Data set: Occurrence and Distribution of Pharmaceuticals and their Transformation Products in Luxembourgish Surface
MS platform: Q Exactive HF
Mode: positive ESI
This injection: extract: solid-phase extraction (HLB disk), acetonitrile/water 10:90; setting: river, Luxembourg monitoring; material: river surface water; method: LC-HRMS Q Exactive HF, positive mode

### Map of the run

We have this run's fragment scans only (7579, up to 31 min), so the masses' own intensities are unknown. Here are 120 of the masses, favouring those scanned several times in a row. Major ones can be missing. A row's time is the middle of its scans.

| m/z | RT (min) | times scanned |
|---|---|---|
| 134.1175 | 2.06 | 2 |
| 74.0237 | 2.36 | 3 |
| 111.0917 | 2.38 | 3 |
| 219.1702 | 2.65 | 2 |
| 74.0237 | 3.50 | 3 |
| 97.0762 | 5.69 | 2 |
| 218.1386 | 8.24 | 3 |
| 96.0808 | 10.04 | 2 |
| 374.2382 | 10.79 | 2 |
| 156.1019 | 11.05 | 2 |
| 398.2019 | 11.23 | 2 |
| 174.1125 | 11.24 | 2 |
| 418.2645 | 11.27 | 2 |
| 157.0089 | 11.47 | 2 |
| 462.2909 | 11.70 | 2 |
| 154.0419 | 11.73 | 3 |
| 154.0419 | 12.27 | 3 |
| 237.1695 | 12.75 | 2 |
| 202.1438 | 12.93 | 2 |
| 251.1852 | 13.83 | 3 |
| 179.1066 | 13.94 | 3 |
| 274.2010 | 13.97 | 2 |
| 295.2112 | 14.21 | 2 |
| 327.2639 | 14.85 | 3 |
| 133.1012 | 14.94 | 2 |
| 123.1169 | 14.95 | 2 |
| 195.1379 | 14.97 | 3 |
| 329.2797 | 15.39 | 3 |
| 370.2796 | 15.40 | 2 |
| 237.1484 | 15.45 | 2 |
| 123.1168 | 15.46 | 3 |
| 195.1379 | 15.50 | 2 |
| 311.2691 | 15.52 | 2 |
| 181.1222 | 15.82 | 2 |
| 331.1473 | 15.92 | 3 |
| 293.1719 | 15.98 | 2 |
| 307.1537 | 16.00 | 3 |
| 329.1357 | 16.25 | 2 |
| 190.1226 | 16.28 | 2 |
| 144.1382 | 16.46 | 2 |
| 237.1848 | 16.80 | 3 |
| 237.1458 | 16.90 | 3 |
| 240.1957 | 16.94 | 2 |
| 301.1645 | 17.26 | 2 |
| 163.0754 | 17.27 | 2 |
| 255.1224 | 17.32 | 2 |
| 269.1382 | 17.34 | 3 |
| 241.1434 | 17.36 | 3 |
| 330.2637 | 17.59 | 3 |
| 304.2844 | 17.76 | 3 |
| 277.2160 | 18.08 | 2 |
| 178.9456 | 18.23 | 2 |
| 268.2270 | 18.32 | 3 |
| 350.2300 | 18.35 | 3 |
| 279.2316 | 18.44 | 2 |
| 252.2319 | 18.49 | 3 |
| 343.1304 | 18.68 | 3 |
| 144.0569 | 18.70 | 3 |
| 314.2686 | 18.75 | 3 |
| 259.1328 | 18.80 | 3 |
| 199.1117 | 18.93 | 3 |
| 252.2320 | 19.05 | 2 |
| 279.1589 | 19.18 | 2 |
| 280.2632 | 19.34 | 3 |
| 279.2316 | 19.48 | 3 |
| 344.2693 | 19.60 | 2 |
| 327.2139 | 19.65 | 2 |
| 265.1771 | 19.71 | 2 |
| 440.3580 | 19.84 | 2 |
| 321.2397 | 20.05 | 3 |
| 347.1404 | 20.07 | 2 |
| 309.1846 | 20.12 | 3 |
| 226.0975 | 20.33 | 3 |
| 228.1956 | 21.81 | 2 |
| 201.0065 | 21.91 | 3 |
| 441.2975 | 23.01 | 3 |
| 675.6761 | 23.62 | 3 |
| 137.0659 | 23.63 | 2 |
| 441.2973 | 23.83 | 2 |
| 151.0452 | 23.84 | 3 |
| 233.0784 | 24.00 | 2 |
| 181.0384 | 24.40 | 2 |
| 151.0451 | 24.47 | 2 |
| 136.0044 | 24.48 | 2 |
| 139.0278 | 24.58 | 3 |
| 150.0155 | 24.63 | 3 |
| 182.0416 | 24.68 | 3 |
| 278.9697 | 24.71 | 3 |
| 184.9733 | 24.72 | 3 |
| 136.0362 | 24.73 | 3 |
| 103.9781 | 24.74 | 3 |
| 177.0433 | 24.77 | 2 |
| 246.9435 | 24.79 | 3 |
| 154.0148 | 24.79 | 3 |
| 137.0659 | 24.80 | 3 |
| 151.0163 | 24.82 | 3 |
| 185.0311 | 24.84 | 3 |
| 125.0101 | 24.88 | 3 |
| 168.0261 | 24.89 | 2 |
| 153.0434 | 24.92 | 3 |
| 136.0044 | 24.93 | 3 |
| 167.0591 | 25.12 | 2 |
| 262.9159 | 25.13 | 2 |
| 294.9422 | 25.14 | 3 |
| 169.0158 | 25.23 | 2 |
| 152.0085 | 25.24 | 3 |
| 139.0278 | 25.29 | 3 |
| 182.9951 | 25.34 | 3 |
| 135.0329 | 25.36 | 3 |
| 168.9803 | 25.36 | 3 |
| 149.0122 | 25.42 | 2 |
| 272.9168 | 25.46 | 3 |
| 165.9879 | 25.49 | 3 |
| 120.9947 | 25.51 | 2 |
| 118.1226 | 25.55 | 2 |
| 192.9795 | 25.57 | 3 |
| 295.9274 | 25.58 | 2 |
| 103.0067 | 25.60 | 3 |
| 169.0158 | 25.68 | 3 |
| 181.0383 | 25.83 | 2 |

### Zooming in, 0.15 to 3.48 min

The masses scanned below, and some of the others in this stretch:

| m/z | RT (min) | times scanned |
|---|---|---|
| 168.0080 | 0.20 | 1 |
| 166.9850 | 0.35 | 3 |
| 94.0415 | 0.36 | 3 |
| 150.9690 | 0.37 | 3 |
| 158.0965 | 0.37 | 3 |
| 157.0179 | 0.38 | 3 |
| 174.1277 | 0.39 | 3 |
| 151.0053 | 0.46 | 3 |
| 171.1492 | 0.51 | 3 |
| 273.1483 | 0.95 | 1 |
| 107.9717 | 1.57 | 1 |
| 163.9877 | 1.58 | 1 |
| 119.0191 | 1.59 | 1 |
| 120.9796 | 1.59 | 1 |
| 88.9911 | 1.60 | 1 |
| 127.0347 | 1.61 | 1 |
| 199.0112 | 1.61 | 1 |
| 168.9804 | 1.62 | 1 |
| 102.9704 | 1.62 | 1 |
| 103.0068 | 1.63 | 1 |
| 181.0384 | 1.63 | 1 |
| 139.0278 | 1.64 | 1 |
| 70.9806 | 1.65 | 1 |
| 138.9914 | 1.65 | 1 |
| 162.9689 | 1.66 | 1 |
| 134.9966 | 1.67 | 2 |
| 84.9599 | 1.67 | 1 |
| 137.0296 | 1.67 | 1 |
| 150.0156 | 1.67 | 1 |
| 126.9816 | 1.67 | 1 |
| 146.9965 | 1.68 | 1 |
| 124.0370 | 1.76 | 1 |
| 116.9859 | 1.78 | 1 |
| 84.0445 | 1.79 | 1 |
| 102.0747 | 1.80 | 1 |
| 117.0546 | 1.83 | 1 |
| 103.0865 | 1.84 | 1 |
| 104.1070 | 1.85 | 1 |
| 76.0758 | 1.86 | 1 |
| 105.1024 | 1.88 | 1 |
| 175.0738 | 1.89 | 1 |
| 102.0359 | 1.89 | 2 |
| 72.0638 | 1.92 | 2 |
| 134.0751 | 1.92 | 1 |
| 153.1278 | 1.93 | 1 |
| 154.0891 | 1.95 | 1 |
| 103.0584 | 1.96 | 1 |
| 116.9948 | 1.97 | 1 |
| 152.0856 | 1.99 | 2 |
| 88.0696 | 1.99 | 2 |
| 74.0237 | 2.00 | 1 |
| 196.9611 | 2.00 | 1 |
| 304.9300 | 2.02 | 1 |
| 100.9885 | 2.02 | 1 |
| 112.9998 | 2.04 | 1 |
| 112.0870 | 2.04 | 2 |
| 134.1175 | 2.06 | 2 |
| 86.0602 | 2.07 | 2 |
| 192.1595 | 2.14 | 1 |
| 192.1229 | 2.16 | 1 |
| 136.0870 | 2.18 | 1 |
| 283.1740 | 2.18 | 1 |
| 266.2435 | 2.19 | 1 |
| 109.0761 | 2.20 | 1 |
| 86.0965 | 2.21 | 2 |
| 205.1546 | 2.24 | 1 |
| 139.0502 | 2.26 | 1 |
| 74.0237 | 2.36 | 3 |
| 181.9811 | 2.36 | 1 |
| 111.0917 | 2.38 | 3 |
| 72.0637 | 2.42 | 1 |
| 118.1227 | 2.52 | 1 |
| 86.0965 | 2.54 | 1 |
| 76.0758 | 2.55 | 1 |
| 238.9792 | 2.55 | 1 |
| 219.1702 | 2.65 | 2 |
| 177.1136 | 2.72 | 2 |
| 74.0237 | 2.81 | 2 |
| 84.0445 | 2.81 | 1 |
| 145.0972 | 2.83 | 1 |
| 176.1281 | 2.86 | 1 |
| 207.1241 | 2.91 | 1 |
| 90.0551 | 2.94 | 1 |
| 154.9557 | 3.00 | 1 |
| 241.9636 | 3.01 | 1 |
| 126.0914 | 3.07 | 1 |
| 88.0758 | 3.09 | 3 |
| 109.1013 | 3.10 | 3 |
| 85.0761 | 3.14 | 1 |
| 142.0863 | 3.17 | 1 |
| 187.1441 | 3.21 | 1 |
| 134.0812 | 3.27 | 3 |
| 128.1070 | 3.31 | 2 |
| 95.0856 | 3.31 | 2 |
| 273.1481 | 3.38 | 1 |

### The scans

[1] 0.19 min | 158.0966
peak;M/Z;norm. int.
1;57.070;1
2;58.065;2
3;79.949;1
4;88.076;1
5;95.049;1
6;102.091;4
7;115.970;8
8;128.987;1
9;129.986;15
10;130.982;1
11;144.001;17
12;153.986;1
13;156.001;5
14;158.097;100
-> Not annotated.

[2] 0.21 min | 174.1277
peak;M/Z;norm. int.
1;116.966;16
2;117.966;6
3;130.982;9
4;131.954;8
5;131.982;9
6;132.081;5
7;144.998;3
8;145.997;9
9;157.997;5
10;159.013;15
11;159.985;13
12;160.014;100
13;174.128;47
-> Tentative composition C12H16N+. Another ion of the same compound would help confirm this. Some main peaks are unassigned, so the spectrum may be mixed.

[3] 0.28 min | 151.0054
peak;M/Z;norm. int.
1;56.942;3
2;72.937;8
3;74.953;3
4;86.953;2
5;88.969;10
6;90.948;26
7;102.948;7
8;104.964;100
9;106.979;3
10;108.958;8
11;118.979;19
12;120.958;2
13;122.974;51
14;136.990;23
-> Likely inorganic or metal-containing ion. Confidence 0.80.

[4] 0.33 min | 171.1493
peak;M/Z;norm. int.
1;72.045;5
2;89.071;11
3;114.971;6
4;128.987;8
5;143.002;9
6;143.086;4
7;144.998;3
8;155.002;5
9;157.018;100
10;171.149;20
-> Tentative composition C9H19N2O+. Some main peaks are unassigned, so the spectrum may be mixed.

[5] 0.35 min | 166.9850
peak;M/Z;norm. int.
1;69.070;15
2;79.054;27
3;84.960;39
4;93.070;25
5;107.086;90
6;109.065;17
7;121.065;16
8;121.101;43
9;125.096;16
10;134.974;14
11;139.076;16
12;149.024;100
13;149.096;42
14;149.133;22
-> Not annotated.

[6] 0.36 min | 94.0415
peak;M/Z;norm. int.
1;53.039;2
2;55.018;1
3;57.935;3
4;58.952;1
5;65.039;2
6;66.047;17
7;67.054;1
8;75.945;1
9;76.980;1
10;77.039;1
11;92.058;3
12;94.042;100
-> Neutral losses: CO to 66.047. By mass alone: 77.039 C6H5+, 65.039 C5H5+, 55.018 C3H3O+, 53.039 C4H5+.

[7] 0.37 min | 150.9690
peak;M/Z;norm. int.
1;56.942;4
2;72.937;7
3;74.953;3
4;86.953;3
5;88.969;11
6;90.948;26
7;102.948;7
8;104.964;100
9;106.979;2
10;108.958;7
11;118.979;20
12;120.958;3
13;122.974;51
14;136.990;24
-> Likely inorganic or metal-containing ion. Confidence 0.80.

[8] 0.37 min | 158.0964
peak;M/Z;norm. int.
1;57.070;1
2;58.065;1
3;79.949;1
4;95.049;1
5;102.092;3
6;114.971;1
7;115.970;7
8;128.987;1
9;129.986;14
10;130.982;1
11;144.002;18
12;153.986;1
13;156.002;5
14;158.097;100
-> No annotation.

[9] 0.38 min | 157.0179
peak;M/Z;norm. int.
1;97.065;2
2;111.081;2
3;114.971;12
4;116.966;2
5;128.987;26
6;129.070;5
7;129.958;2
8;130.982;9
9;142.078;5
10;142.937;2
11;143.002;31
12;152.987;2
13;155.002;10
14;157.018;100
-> Neutral losses: C2H4 to 128.987, C3H6 to 114.971.

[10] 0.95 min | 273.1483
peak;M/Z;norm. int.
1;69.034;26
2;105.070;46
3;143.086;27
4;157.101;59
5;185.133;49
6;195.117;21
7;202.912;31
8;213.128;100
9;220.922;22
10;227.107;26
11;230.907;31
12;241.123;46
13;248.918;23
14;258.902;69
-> Tentative composition C17H21O3+. Confidence 0.80.
Peaks: 241.123 C16H17O2+ loss of CH4O; 227.107 C15H15O2+ loss of C2H6O; 213.128 C15H17O+ loss of C2H4O2; 195.117 C15H15+ loss of C2H6O3; 185.133 C14H17+ loss of C3H4O3; 157.101 C12H13+; 143.086 C11H11+; 105.070 C8H9+; 69.034 C4H5O+

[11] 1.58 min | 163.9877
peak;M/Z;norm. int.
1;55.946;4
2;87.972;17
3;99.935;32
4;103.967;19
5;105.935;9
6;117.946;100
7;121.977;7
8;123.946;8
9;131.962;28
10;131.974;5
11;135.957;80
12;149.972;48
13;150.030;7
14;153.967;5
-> Likely inorganic or metal-containing ion. Confidence 0.80.

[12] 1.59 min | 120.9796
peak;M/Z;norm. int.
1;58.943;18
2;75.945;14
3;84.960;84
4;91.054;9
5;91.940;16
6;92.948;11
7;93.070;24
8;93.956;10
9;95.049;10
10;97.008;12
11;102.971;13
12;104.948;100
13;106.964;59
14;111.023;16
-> Reads as nickel adduct ion (NiC2H7O2+). Confidence 0.88.

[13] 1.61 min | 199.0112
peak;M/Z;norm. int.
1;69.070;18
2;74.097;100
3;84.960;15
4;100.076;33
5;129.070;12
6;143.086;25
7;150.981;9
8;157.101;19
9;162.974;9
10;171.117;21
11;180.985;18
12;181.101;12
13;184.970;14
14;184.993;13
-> No confident match or formula.

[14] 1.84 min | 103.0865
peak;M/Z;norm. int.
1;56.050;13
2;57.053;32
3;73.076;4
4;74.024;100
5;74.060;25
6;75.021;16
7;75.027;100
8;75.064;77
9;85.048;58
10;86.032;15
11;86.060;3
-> The ion is C4H11N2O+. Another ion of the same compound would help confirm this. Some main peaks are unassigned, so the spectrum may be mixed.

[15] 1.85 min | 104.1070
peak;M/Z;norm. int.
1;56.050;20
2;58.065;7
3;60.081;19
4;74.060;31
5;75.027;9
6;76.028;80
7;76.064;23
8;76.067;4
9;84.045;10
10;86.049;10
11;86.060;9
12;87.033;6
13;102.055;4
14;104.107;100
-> Likely formula C5H14NO ([M]+, ion C5H14NO+).

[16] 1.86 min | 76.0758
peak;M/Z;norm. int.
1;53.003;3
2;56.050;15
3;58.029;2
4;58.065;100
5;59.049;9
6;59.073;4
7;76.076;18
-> [M+H]+ of C3H9NO; best candidate, uncertain: 1-Amino-2-propanol, CC(O)CN. Confidence 0.52. Likely class: Organonitrogen compounds.
Candidates for C3H9NO [M+H]+, with the chance of each: 1-Amino-2-propanol, CC(O)CN (0.52); 3-Amino-1-propanol, NCCCO (0.10); Alaninol, CC(N)CO (0.05); not listed (0.33)
Peaks: 76.076 precursor; 59.049 C3H7O+ loss of NH3; 58.065 C3H8N+ loss of H2O

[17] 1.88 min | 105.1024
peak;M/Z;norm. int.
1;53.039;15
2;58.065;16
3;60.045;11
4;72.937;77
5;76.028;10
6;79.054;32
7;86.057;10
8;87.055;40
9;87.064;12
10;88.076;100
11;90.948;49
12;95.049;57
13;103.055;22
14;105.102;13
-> Likely formula C4H12N2O ([M+H]+, ion C4H13N2O+).

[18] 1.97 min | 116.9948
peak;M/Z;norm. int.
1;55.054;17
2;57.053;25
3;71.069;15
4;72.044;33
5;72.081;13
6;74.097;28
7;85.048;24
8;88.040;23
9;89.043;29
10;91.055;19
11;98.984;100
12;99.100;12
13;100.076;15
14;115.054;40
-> Neutral losses: H2O to 98.984.

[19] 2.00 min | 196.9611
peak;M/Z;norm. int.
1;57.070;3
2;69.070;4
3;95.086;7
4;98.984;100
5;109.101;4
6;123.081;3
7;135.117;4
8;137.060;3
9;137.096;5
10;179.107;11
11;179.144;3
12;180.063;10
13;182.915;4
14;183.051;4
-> Possibly a dimer of the ion at 98.984. Neutral losses: H3PO4 to 98.984.

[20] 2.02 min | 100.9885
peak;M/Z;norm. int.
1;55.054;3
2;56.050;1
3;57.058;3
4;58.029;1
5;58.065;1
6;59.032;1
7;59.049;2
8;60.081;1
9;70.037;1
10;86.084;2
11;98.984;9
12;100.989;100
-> Unassigned.

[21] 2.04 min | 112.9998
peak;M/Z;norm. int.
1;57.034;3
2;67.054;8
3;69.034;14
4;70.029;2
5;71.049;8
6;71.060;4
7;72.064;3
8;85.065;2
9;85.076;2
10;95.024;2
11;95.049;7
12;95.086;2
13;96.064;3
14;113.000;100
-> No annotation.

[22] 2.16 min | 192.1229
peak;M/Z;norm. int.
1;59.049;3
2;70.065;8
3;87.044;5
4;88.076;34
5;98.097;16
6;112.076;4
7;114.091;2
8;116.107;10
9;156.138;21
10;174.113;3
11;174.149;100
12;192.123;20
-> Tentative composition C8H18NO4+. Another ion of the same compound would help confirm this.

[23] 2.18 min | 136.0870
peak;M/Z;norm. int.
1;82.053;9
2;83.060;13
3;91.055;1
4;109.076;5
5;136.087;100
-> Likely formula C7H9N3 ([M+H]+, ion C7H10N3+). Confidence 0.90.
Candidates for C7H9N3 [M+H]+, with the chance of each: 4-(1H-imidazol-5-yl)butanenitrile, N#CCCCc1cnc[nH]1 (0.23); 3-(2-Methyl-1H-imidazol-1-yl)propanenitrile, Cc1nccn1CCC#N (0.07); not listed (0.70)
Peaks: 136.087 precursor; 109.076 C6H9N2+ loss of HCN; 83.060 C4H7N2+ loss of C3H3N

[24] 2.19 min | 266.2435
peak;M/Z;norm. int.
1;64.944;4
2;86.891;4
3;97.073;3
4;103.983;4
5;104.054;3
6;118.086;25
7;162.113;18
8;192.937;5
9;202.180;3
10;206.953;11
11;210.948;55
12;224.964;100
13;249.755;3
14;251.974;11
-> No annotation.

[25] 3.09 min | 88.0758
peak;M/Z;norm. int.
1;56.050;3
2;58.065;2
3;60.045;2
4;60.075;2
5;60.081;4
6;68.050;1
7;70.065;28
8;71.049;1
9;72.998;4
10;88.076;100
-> Likely formula C4H9NO ([M+H]+, ion C4H10NO+). Confidence 1.00.
Candidates for C4H9NO [M+H]+, with the chance of each: 2-(1-Aziridinyl)ethanol, OCCN1CC1 (0.16); butanal oxime, CCCC=NO (0.03); N-propylformamide, CCCNC=O (0.03); not listed (0.78)
Peaks: 88.076 precursor; 71.049 C4H7O+ loss of NH3; 70.065 C4H8N+ loss of H2O; 60.081 C3H10N+ loss of CO; 60.045 C2H6NO+ loss of C2H4; 58.065 C3H8N+ loss of CH2O; 56.050 C3H6N+ loss of CH4O

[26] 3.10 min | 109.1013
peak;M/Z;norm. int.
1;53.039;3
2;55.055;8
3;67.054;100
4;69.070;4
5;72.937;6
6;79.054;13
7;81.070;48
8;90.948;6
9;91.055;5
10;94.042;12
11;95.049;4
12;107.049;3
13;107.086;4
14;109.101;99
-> The ion is C8H13+. Confidence 1.00.
Peaks: 109.101 precursor; 81.070 C6H9+ loss of C2H4; 79.054 C6H7+ loss of C2H6; 67.054 C5H7+ loss of C3H6; 55.055 C4H7+ loss of C4H6

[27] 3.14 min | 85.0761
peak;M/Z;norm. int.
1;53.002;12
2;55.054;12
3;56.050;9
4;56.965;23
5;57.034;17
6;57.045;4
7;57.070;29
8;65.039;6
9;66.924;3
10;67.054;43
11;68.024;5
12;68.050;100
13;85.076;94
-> Likely formula C4H8N2 ([M+H]+, ion C4H9N2+).

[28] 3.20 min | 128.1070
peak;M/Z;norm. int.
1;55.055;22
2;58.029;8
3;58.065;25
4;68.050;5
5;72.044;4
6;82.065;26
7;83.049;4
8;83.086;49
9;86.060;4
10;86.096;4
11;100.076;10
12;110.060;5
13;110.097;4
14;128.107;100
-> The ion is C7H14NO+. Confidence 1.00.
Peaks: 128.107 precursor; 110.097 C7H12N+ loss of H2O; 100.076 C5H10NO+ loss of C2H4; 86.096 C5H12N+ loss of C2H2O; 86.060 C4H8NO+ loss of C3H6; 83.086 C6H11+ loss of CH3NO; 83.049 C5H7O+ loss of C2H7N; 82.065 C5H8N+ loss of C2H6O; 72.044 C3H6NO+ loss of C4H8; 68.050 C4H6N+ loss of C3H8O; 58.065 C3H8N+ loss of C4H6O; 58.029 C2H4NO+ loss of C5H10; 55.055 C4H7+ loss of C3H7NO

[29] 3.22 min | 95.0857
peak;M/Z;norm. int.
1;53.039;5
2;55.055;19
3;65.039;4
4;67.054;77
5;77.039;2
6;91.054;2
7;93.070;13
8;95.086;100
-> The ion is C7H11+. Confidence 1.00.
Peaks: 95.086 precursor; 67.054 C5H7+ loss of C2H4; 65.039 C5H5+ loss of C2H6; 55.055 C4H7+ loss of C3H4; 53.039 C4H5+ loss of C3H6

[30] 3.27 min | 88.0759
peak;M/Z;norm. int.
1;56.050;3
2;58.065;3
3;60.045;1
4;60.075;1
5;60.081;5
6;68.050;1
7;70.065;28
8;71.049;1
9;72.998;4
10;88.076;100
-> The ion is C4H10NO+. Confidence 1.00.
Peaks: 88.076 precursor; 70.065 C4H8N+ loss of H2O; 60.081 C3H10N+ loss of CO; 60.045 C2H6NO+ loss of C2H4; 58.065 C3H8N+ loss of CH2O; 56.050 C3H6N+ loss of CH4O

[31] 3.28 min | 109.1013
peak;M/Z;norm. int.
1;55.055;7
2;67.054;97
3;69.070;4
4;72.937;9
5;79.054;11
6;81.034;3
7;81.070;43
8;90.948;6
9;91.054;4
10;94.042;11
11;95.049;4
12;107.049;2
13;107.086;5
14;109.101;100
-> The ion is C8H13+. Confidence 1.00.
Peaks: 109.101 precursor; 81.070 C6H9+ loss of C2H4; 79.054 C6H7+ loss of C2H6; 69.070 C5H9+ loss of C3H4; 67.054 C5H7+ loss of C3H6; 55.055 C4H7+ loss of C4H6

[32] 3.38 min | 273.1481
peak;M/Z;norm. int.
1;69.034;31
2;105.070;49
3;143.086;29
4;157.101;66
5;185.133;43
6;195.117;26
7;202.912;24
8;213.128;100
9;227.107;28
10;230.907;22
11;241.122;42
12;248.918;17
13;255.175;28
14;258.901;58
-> Tentative composition C17H21O3+. Confidence 0.80.
Peaks: 241.122 C16H17O2+ loss of CH4O; 227.107 C15H15O2+ loss of C2H6O; 213.128 C15H17O+ loss of C2H4O2; 195.117 C15H15+ loss of C2H6O3; 185.133 C14H17+ loss of C3H4O3; 157.101 C12H13+; 143.086 C11H11+; 105.070 C8H9+; 69.034 C4H5O+

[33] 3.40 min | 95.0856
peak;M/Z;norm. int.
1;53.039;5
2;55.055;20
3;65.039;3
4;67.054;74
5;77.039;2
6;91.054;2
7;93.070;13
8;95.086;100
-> The ion is C7H11+. Confidence 1.00.
Peaks: 95.086 precursor; 67.054 C5H7+ loss of C2H4; 65.039 C5H5+ loss of C2H6; 55.055 C4H7+ loss of C3H4; 53.039 C4H5+ loss of C3H6

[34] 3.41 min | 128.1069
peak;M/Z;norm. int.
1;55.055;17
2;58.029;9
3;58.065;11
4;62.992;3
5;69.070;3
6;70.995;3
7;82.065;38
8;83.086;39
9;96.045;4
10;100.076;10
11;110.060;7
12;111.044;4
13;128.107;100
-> The ion is C7H14NO+. Confidence 1.00.
Candidates for C7H13NO [M+H]+, with the chance of each: N-Cyclohexylformamide, O=CNC1CCCCC1 (0.21); not listed (0.79)
Peaks: 128.107 precursor; 100.076 C5H10NO+ loss of C2H4; 83.086 C6H11+ loss of CH3NO; 82.065 C5H8N+ loss of C2H6O; 69.070 C5H9+ loss of C2H5NO; 58.065 C3H8N+ loss of C4H6O; 58.029 C2H4NO+ loss of C5H10; 55.055 C4H7+ loss of C3H7NO

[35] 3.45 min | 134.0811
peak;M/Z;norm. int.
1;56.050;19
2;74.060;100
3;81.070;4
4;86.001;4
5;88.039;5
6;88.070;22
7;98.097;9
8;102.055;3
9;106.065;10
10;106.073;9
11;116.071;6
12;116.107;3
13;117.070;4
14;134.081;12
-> Neutral losses: C2H4O2 to 74.060. Tentative formulas, best first: C5H12NO3+, score 0.91. If C5H12NO3+: fragments: 116.071 C5H10NO2+, 88.039 C3H6NO2+, 74.060 C3H8NO+, 56.050 C3H6N+.

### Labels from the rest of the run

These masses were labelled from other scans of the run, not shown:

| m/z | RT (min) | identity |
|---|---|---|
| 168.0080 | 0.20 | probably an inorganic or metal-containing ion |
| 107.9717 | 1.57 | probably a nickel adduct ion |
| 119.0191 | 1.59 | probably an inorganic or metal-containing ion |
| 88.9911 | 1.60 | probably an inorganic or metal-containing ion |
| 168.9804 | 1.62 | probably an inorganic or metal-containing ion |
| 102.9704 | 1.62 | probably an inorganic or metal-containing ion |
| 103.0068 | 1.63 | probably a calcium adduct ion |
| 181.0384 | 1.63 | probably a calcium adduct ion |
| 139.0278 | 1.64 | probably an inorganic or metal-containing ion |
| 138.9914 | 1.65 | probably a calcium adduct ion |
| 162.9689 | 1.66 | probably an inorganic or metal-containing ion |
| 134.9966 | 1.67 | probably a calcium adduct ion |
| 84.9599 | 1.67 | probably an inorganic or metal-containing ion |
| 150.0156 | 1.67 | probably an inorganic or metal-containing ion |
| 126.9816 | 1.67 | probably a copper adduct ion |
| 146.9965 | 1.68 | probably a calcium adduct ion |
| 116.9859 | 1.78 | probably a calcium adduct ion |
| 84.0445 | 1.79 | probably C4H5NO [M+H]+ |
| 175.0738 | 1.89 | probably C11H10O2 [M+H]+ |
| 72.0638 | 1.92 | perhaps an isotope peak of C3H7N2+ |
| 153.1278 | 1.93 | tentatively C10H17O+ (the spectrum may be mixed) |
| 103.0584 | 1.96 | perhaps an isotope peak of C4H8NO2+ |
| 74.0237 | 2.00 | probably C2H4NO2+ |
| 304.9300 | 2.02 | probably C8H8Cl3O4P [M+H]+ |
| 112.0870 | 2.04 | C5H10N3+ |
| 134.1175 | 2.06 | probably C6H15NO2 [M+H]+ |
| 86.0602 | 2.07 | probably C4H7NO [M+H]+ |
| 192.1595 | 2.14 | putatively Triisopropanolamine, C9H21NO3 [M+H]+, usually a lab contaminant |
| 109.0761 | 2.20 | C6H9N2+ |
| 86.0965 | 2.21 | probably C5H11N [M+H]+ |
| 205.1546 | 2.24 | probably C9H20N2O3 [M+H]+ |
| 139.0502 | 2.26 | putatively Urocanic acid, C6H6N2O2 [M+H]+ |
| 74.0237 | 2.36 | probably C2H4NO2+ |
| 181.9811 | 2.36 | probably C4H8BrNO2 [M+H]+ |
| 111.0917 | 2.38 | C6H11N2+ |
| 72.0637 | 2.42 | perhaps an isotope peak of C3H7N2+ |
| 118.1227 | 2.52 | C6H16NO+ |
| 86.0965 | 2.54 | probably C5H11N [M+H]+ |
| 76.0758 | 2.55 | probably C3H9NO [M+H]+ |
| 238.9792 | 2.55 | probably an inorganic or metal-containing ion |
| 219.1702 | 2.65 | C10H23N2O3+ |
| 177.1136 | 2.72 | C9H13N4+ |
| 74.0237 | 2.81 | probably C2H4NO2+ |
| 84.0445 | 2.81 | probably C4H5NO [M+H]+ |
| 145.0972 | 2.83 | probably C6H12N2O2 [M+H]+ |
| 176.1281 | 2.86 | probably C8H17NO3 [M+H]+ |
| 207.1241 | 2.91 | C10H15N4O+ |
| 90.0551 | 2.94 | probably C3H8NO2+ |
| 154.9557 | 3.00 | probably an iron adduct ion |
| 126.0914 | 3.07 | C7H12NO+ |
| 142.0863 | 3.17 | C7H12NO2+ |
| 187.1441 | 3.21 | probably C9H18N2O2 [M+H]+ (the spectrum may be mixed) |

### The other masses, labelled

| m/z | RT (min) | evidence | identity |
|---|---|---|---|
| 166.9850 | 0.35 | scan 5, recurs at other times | no label (perhaps background, or a peak's tail) |
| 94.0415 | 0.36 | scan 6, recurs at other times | no label (perhaps background, or a peak's tail) |
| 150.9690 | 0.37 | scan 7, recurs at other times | probably an inorganic or metal-containing ion (perhaps background, or a peak's tail) |
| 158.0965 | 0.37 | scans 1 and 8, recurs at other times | no label (perhaps background, or a peak's tail) |
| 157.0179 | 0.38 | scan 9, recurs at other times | no label (perhaps background, or a peak's tail) |
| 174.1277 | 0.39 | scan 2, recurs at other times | tentatively C12H16N+ (the spectrum may be mixed) (perhaps background, or a peak's tail) |
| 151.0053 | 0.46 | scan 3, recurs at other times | probably an inorganic or metal-containing ion (perhaps background, or a peak's tail) |
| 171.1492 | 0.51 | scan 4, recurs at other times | tentatively C9H19N2O+ (the spectrum may be mixed) (perhaps background, or a peak's tail) |
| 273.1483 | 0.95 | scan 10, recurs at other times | tentatively C17H21O3+ (perhaps background, or a peak's tail) |
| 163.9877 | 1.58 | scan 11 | probably an inorganic or metal-containing ion |
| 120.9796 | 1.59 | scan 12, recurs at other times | probably a nickel adduct ion (perhaps background, or a peak's tail) |
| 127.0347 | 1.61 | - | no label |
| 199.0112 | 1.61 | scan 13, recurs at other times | no label (perhaps background, or a peak's tail) |
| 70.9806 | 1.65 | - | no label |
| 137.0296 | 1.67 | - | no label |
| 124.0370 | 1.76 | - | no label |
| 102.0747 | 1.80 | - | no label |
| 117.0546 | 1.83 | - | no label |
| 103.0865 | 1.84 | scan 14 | probably C4H11N2O+ (the spectrum may be mixed) |
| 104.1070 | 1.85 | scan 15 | probably C5H14NO [M]+ |
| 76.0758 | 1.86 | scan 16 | tentatively 1-Amino-2-propanol, C3H9NO [M+H]+ |
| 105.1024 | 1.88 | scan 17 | probably C4H12N2O [M+H]+ |
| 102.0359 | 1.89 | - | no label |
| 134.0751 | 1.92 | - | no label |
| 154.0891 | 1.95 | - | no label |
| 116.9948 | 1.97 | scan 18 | no label |
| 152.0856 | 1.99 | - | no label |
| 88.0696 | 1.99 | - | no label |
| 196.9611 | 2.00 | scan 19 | no label |
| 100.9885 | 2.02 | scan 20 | no label |
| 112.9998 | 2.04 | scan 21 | no label |
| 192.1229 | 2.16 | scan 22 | tentatively C8H18NO4+ |
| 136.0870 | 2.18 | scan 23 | probably C7H9N3 [M+H]+ |
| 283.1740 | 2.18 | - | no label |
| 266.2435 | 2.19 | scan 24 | no label |
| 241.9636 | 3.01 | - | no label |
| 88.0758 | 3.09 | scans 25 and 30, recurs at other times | probably C4H9NO [M+H]+ (perhaps background, or a peak's tail) |
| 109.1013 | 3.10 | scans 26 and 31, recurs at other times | C8H13+ (perhaps background, or a peak's tail) |
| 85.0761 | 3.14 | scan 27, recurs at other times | probably C4H8N2 [M+H]+ (perhaps background, or a peak's tail) |
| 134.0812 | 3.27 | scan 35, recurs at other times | no label (perhaps background, or a peak's tail) |
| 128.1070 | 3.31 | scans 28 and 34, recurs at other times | C7H14NO+ (perhaps background, or a peak's tail) |
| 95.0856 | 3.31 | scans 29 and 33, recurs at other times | C7H11+ (perhaps background, or a peak's tail) |
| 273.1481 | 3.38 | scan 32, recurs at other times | tentatively C17H21O3+ (perhaps background, or a peak's tail) |